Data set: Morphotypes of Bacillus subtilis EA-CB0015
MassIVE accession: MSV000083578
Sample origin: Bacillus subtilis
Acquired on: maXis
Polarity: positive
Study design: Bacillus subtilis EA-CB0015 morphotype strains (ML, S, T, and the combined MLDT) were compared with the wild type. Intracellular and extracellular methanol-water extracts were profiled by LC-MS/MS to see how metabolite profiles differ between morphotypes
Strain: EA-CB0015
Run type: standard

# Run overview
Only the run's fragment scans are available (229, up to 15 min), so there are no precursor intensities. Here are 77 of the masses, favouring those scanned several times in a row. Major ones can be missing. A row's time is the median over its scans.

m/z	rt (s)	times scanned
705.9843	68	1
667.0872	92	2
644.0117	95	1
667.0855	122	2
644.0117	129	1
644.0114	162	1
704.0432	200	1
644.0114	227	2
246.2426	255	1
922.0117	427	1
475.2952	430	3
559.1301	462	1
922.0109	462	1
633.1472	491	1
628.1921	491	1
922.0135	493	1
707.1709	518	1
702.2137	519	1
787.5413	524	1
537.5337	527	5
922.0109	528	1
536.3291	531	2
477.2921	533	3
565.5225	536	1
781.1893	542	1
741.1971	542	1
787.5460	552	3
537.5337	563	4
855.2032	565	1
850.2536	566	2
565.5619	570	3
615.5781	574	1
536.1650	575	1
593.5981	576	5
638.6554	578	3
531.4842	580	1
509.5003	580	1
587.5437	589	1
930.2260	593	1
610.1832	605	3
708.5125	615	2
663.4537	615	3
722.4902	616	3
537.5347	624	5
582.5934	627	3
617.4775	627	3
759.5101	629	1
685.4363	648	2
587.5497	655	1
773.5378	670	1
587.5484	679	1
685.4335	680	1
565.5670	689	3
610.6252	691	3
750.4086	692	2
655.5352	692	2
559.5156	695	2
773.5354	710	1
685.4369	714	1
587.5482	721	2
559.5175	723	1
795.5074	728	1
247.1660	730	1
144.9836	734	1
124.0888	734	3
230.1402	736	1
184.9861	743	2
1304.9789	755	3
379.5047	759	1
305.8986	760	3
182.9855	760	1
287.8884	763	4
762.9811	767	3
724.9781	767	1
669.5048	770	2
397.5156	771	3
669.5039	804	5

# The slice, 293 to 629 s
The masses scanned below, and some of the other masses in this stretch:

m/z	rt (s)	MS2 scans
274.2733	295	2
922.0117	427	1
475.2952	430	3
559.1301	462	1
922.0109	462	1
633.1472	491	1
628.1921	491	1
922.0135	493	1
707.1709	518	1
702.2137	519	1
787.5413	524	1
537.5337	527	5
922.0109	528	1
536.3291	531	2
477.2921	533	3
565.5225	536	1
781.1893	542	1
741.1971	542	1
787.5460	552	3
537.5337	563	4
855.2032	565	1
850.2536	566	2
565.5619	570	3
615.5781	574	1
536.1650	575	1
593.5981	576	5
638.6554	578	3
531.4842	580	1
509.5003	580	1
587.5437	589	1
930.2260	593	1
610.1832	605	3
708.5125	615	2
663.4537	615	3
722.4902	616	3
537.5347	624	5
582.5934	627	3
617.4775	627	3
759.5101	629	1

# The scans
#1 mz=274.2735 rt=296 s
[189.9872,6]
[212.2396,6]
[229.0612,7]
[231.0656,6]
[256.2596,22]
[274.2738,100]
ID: Ion formula probably C16H36NO2+.

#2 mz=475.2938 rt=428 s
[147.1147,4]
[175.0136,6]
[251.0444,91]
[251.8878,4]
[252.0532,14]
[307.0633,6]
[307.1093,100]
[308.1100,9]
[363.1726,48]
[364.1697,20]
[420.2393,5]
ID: Likely formula C28H43O4P ([M+H]+, ion C28H44O4P+). Class: Organic phosphoric acids and derivatives.
Annotated peaks: 363.1726 = C20H28O4P+; 307.1093 = C16H20O4P+

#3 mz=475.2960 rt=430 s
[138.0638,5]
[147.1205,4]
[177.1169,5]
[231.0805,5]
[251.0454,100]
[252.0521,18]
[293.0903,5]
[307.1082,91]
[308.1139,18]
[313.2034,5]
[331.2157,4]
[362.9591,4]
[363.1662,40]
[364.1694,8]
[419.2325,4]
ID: Likely formula C28H43O4P ([M+H]+, ion C28H44O4P+). Class: Organic phosphoric acids and derivatives.
Annotated peaks: 307.1082 = C16H20O4P+; 251.0454 = C12H12O4P+

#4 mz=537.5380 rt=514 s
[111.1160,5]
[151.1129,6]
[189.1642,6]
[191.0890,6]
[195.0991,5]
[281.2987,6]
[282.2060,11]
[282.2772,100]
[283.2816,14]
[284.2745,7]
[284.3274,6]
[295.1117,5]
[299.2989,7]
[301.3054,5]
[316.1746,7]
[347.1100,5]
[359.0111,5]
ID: The ion is C34H69N2O2+. A better scan would help confirm this.

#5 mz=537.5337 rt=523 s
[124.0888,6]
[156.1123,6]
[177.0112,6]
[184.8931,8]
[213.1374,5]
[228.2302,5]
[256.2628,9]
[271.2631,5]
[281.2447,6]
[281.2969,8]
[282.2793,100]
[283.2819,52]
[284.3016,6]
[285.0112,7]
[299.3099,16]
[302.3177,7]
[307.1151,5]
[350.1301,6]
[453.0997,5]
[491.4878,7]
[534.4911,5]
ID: [M+H]+ of C34H68N2O2; a weak lead is N-[2-(hexadecanoylamino)ethyl]hexadecanamide, CCCCCCCCCCCCCCCC(=O)NCCNC(=O)CCCCCCCCCCCCCCC or something close to it. Class: Fatty Acyls.
Annotated peaks: 491.4878 = C33H63O2+ loss of CH6N2; 282.2793 = C18H36NO+; 281.2969 = C18H37N2+; 271.2631 = C17H35O2+; 256.2628 = C16H34NO+

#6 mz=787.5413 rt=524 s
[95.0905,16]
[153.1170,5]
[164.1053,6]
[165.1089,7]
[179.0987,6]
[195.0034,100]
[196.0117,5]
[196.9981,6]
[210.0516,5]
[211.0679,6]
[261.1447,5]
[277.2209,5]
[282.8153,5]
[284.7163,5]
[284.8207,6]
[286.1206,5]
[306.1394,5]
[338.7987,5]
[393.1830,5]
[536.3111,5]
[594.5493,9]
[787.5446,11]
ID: Likely formula C41H81O10P ([M+Na]+, ion C41H81NaO10P+).
Annotated peaks: 787.5446 = C41H81NaO10P+ (precursor); 195.0034 = C3H9NaO6P+

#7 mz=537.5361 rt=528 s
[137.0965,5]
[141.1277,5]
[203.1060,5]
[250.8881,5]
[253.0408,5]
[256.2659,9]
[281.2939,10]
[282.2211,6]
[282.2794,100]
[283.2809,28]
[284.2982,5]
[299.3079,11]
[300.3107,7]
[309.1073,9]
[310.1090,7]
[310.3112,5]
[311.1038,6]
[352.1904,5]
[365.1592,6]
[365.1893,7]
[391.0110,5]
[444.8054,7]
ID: [M+H]+ of C34H68N2O2; a weak lead is N-[2-(hexadecanoylamino)ethyl]hexadecanamide, CCCCCCCCCCCCCCCC(=O)NCCNC(=O)CCCCCCCCCCCCCCC or something close to it. Class: Fatty Acyls.
Annotated peaks: 310.3112 = C20H40NO+; 299.3079 = C18H39N2O+; 284.2982 = C18H38NO+; 282.2794 = C18H36NO+; 281.2939 = C18H37N2+; 256.2659 = C16H34NO+; 141.1277 = C9H17O+; 137.0965 = C9H13O+

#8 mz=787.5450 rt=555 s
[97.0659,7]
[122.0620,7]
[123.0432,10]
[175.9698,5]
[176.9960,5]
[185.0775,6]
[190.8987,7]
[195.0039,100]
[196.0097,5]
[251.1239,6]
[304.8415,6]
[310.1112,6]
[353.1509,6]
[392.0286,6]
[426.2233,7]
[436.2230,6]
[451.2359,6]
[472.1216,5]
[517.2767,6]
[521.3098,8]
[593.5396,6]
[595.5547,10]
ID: Ion formula probably C41H81NaO10P+.
Annotated peaks: 251.1239 = C12H20NaO4+; 195.0039 = C3H9NaO6P+; 185.0775 = C7H14NaO4+; 97.0659 = C6H9O+

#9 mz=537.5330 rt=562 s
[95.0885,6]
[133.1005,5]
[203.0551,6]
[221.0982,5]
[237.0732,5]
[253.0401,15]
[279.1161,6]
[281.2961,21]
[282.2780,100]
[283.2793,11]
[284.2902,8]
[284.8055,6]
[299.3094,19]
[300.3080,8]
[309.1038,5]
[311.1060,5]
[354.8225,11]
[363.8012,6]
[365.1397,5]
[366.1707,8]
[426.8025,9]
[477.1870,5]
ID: Ion formula probably C34H69N2O2+.
Annotated peaks: 282.2780 = C18H36NO+; 281.2961 = C18H37N2+; 133.1005 = C10H13+
Candidates for C34H68N2O2 [M+H]+, with the chance of each: N-[2-(hexadecanoylamino)ethyl]hexadecanamide, CCCCCCCCCCCCCCCC(=O)NCCNC(=O)CCCCCCCCCCCCCCC: 0.38; not listed: 0.62

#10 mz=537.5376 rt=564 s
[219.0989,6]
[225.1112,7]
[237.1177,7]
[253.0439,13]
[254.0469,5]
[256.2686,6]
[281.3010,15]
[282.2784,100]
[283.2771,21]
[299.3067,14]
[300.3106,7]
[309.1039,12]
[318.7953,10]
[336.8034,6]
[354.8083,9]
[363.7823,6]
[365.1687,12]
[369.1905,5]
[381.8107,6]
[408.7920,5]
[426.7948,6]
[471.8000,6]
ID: Ion formula probably C34H69N2O2+.
Annotated peaks: 299.3067 = C18H39N2O+; 283.2771 = C17H35N2O+; 282.2784 = C18H36NO+
Candidates for C34H68N2O2 [M+H]+, with the chance of each: N-[2-(hexadecanoylamino)ethyl]hexadecanamide, CCCCCCCCCCCCCCCC(=O)NCCNC(=O)CCCCCCCCCCCCCCC: 0.38; not listed: 0.62

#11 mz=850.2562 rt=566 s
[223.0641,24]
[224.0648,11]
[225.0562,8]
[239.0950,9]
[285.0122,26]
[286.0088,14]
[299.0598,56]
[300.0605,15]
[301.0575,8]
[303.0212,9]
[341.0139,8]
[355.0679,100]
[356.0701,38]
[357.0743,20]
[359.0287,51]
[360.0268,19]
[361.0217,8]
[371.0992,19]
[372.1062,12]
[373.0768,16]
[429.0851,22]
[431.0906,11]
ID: Likely siloxane background ion.

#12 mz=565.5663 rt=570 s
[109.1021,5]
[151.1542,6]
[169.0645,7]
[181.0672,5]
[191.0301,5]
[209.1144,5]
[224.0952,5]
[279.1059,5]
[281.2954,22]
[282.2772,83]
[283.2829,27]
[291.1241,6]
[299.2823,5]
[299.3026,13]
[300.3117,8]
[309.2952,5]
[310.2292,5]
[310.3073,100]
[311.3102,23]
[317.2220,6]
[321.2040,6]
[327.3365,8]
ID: The ion is C36H73N2O2+. A better scan would help confirm this. Some main peaks are unassigned, so the spectrum may be mixed.

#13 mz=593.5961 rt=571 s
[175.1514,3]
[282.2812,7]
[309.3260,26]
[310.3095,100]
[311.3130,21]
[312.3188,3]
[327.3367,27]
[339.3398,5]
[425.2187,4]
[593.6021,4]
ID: Likely CCCCCCCCCCCCCCCCCC(=O)NCCNC(=O)CCCCCCCCCCCCCCCCC or a close isomer (C38H76N2O2, [M+H]+). Class: Fatty Acyls.
Annotated peaks: 593.6021 = C38H77N2O2+ (precursor); 339.3398 = C21H43N2O+; 327.3367 = C20H43N2O+; 310.3095 = C20H40NO+; 309.3260 = C20H41N2+; 282.2812 = C18H36NO+

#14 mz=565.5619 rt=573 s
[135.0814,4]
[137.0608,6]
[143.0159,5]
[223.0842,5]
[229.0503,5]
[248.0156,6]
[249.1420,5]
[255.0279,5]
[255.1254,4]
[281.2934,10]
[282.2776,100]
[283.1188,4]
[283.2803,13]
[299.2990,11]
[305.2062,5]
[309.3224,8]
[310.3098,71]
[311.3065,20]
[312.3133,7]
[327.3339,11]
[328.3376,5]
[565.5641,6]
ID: [M+H]+ of C36H72N2O2; a weak lead is N-[2-(hexadecanoylamino)ethyl]octadecanamide, CCCCCCCCCCCCCCCCCC(=O)NCCNC(=O)CCCCCCCCCCCCCCC or something close to it. Class: Fatty Acyls.
Annotated peaks: 565.5641 = C36H73N2O2+ (precursor); 311.3065 = C19H39N2O+; 310.3098 = C20H40NO+; 282.2776 = C18H36NO+; 281.2934 = C18H37N2+; 137.0608 = C8H9O2+; 135.0814 = C9H11O+
Candidates for C36H72N2O2 [M+H]+, with the chance of each: N-[2-(hexadecanoylamino)ethyl]octadecanamide, CCCCCCCCCCCCCCCCCC(=O)NCCNC(=O)CCCCCCCCCCCCCCC: 0.43; not listed: 0.57

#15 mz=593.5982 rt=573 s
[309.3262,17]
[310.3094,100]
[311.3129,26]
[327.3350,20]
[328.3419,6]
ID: Likely CCCCCCCCCCCCCCCCCC(=O)NCCNC(=O)CCCCCCCCCCCCCCCCC or a close isomer (C38H76N2O2, [M+H]+). Class: Fatty Acyls.
Annotated peaks: 327.3350 = C20H43N2O+; 310.3094 = C20H40NO+; 309.3262 = C20H41N2+

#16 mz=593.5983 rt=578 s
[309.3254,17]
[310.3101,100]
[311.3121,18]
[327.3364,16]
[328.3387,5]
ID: Likely CCCCCCCCCCCCCCCCCC(=O)NCCNC(=O)CCCCCCCCCCCCCCCCC or a close isomer (C38H76N2O2, [M+H]+).
Annotated peaks: 327.3364 = C20H43N2O+; 310.3101 = C20H40NO+; 309.3254 = C20H41N2+

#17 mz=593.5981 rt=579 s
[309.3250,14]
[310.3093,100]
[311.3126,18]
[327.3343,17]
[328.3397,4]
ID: Likely CCCCCCCCCCCCCCCCCC(=O)NCCNC(=O)CCCCCCCCCCCCCCCCC or a close isomer (C38H76N2O2, [M+H]+). Class: Fatty Acyls.
Annotated peaks: 310.3093 = C20H40NO+; 309.3250 = C20H41N2+

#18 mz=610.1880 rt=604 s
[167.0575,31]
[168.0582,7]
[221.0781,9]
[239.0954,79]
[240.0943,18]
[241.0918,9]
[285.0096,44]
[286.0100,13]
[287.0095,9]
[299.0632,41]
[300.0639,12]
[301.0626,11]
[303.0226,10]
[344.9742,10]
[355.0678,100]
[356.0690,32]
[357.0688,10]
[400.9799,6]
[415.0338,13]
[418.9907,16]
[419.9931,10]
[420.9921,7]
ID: Likely siloxane background ion. A better scan would help confirm this.

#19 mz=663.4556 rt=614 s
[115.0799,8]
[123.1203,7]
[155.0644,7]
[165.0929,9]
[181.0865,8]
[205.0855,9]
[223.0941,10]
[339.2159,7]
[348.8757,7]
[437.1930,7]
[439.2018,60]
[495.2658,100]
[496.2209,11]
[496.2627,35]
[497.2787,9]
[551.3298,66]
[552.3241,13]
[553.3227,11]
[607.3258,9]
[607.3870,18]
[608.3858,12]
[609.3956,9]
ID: [M+H]+ of C42H63O4P; best candidate, uncertain: Tris(2,4-di-tert-butylphenyl)phosphate, CC(C)(C)c1ccc(OP(=O)(Oc2ccc(C(C)(C)C)cc2C(C)(C)C)Oc2ccc(C(C)(C)C)cc2C(C)(C)C)c(C(C)(C)C)c1. Class: Organic phosphoric acids and derivatives.
Annotated peaks: 551.3298 = C34H48O4P+; 497.2787 = C30H42O4P+; 495.2658 = C30H40O4P+; 439.2018 = C26H32O4P+
Candidates for C42H63O4P [M+H]+, with the chance of each: Tris(2,4-di-tert-butylphenyl)phosphate, CC(C)(C)c1ccc(OP(=O)(Oc2ccc(C(C)(C)C)cc2C(C)(C)C)Oc2ccc(C(C)(C)C)cc2C(C)(C)C)c(C(C)(C)C)c1: 0.52; not listed: 0.48

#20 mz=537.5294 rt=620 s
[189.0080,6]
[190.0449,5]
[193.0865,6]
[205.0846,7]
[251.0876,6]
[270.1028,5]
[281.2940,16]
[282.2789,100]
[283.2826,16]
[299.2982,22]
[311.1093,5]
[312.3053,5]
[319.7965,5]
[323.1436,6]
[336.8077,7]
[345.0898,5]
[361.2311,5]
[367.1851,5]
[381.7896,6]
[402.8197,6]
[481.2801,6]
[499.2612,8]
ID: [M+H]+ of C34H68N2O2; a weak lead is N-[2-(hexadecanoylamino)ethyl]hexadecanamide, CCCCCCCCCCCCCCCC(=O)NCCNC(=O)CCCCCCCCCCCCCCC or something close to it. A better scan would help confirm this.
Annotated peaks: 282.2789 = C18H36NO+; 281.2940 = C18H37N2+

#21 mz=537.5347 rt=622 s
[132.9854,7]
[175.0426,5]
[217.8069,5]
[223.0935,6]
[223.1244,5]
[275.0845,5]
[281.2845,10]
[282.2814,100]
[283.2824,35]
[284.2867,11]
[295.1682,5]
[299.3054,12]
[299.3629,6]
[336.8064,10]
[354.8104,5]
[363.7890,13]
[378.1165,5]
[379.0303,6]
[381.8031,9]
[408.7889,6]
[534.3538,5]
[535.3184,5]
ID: Ion formula probably C34H69N2O2+.
Annotated peaks: 299.3054 = C18H39N2O+; 282.2814 = C18H36NO+; 281.2845 = C19H37O+
Candidates for C34H68N2O2 [M+H]+, with the chance of each: N-[2-(hexadecanoylamino)ethyl]hexadecanamide, CCCCCCCCCCCCCCCC(=O)NCCNC(=O)CCCCCCCCCCCCCCC: 0.38; not listed: 0.62

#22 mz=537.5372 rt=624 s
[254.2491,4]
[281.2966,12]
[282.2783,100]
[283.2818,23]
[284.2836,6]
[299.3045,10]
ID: [M+H]+ of C34H68N2O2; a weak lead is N-[2-(hexadecanoylamino)ethyl]hexadecanamide, CCCCCCCCCCCCCCCC(=O)NCCNC(=O)CCCCCCCCCCCCCCC or something close to it. Class: Fatty Acyls.
Annotated peaks: 299.3045 = C18H39N2O+; 282.2783 = C18H36NO+; 281.2966 = C18H37N2+

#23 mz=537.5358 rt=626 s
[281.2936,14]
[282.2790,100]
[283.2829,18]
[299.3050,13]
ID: [M+H]+ of C34H68N2O2; a weak lead is N-[2-(hexadecanoylamino)ethyl]hexadecanamide, CCCCCCCCCCCCCCCC(=O)NCCNC(=O)CCCCCCCCCCCCCCC or something close to it. Class: Fatty Acyls.
Annotated peaks: 299.3050 = C18H39N2O+; 282.2790 = C18H36NO+; 281.2936 = C18H37N2+

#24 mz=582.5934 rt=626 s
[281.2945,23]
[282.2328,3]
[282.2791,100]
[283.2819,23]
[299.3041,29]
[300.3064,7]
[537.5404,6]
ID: Likely N-[2-(hexadecanoylamino)ethyl]octadecanamide, CCCCCCCCCCCCCCCCCC(=O)NCCNC(=O)CCCCCCCCCCCCCCC or a close isomer (C36H72N2O2, [M+NH4]+).
Annotated peaks: 537.5404 = C34H69N2O2+ loss of C2H7N; 299.3041 = C18H39N2O+; 282.2791 = C18H36NO+; 281.2945 = C18H37N2+

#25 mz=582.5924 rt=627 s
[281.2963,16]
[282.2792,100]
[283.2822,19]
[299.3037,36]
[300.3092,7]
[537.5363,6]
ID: Likely N-[2-(hexadecanoylamino)ethyl]octadecanamide, CCCCCCCCCCCCCCCCCC(=O)NCCNC(=O)CCCCCCCCCCCCCCC or a close isomer (C36H72N2O2, [M+NH4]+).
Annotated peaks: 537.5363 = C34H69N2O2+ loss of C2H7N; 282.2792 = C18H36NO+; 281.2963 = C18H37N2+

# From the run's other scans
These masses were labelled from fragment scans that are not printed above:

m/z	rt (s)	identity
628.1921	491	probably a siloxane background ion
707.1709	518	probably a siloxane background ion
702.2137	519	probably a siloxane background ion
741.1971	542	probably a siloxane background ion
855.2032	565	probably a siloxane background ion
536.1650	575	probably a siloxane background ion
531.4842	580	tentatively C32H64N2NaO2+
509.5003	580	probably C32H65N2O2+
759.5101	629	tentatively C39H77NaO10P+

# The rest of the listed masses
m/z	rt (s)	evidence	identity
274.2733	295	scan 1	tentatively C16H36NO2+
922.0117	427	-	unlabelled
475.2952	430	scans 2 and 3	probably C28H43O4P [M+H]+
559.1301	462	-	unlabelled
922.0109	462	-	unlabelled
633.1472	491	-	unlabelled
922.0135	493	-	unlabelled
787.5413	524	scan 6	probably C41H81O10P [M+Na]+
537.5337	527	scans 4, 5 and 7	tentatively N-[2-(hexadecanoylamino)ethyl]hexadecanamide or an isomer, C34H68N2O2 [M+H]+, usually a lab contaminant
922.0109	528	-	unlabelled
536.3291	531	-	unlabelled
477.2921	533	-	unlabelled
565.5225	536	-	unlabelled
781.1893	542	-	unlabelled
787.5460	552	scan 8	tentatively C41H81NaO10P+
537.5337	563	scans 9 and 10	tentatively C34H69N2O2+
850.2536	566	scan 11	probably a siloxane background ion
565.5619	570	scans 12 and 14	tentatively N-[2-(hexadecanoylamino)ethyl]octadecanamide or an isomer, C36H72N2O2 [M+H]+, usually a lab contaminant
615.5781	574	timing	probably [M+Na]+ of the molecule that gives 593.5981 (C38H76N2O2), usually a lab contaminant
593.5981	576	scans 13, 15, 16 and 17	likely CCCCCCCCCCCCCCCCCC(=O)NCCNC(=O)CCCCCCCCCCCCCCCCC or an isomer, C38H76N2O2 [M+H]+, usually a lab contaminant
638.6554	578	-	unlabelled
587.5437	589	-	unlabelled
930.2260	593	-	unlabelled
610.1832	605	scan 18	probably a siloxane background ion
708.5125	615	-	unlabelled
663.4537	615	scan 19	tentatively Tris(2,4-di-tert-butylphenyl)phosphate, C42H63O4P [M+H]+, usually a lab contaminant
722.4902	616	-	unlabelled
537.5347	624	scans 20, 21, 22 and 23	tentatively N-[2-(hexadecanoylamino)ethyl]hexadecanamide or an isomer, C34H68N2O2 [M+H]+, usually a lab contaminant
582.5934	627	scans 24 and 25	likely N-[2-(hexadecanoylamino)ethyl]octadecanamide or an isomer, C36H72N2O2 [M+NH4]+, usually a lab contaminant
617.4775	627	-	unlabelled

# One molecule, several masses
- At 576 s, 2 masses probably come from one molecule, likely CCCCCCCCCCCCCCCCCC(=O)NCCNC(=O)CCCCCCCCCCCCCCCCC or an isomer (C38H76N2O2), usually a lab contaminant: 593.5981 [M+H]+ and 615.5781 [M+Na]+.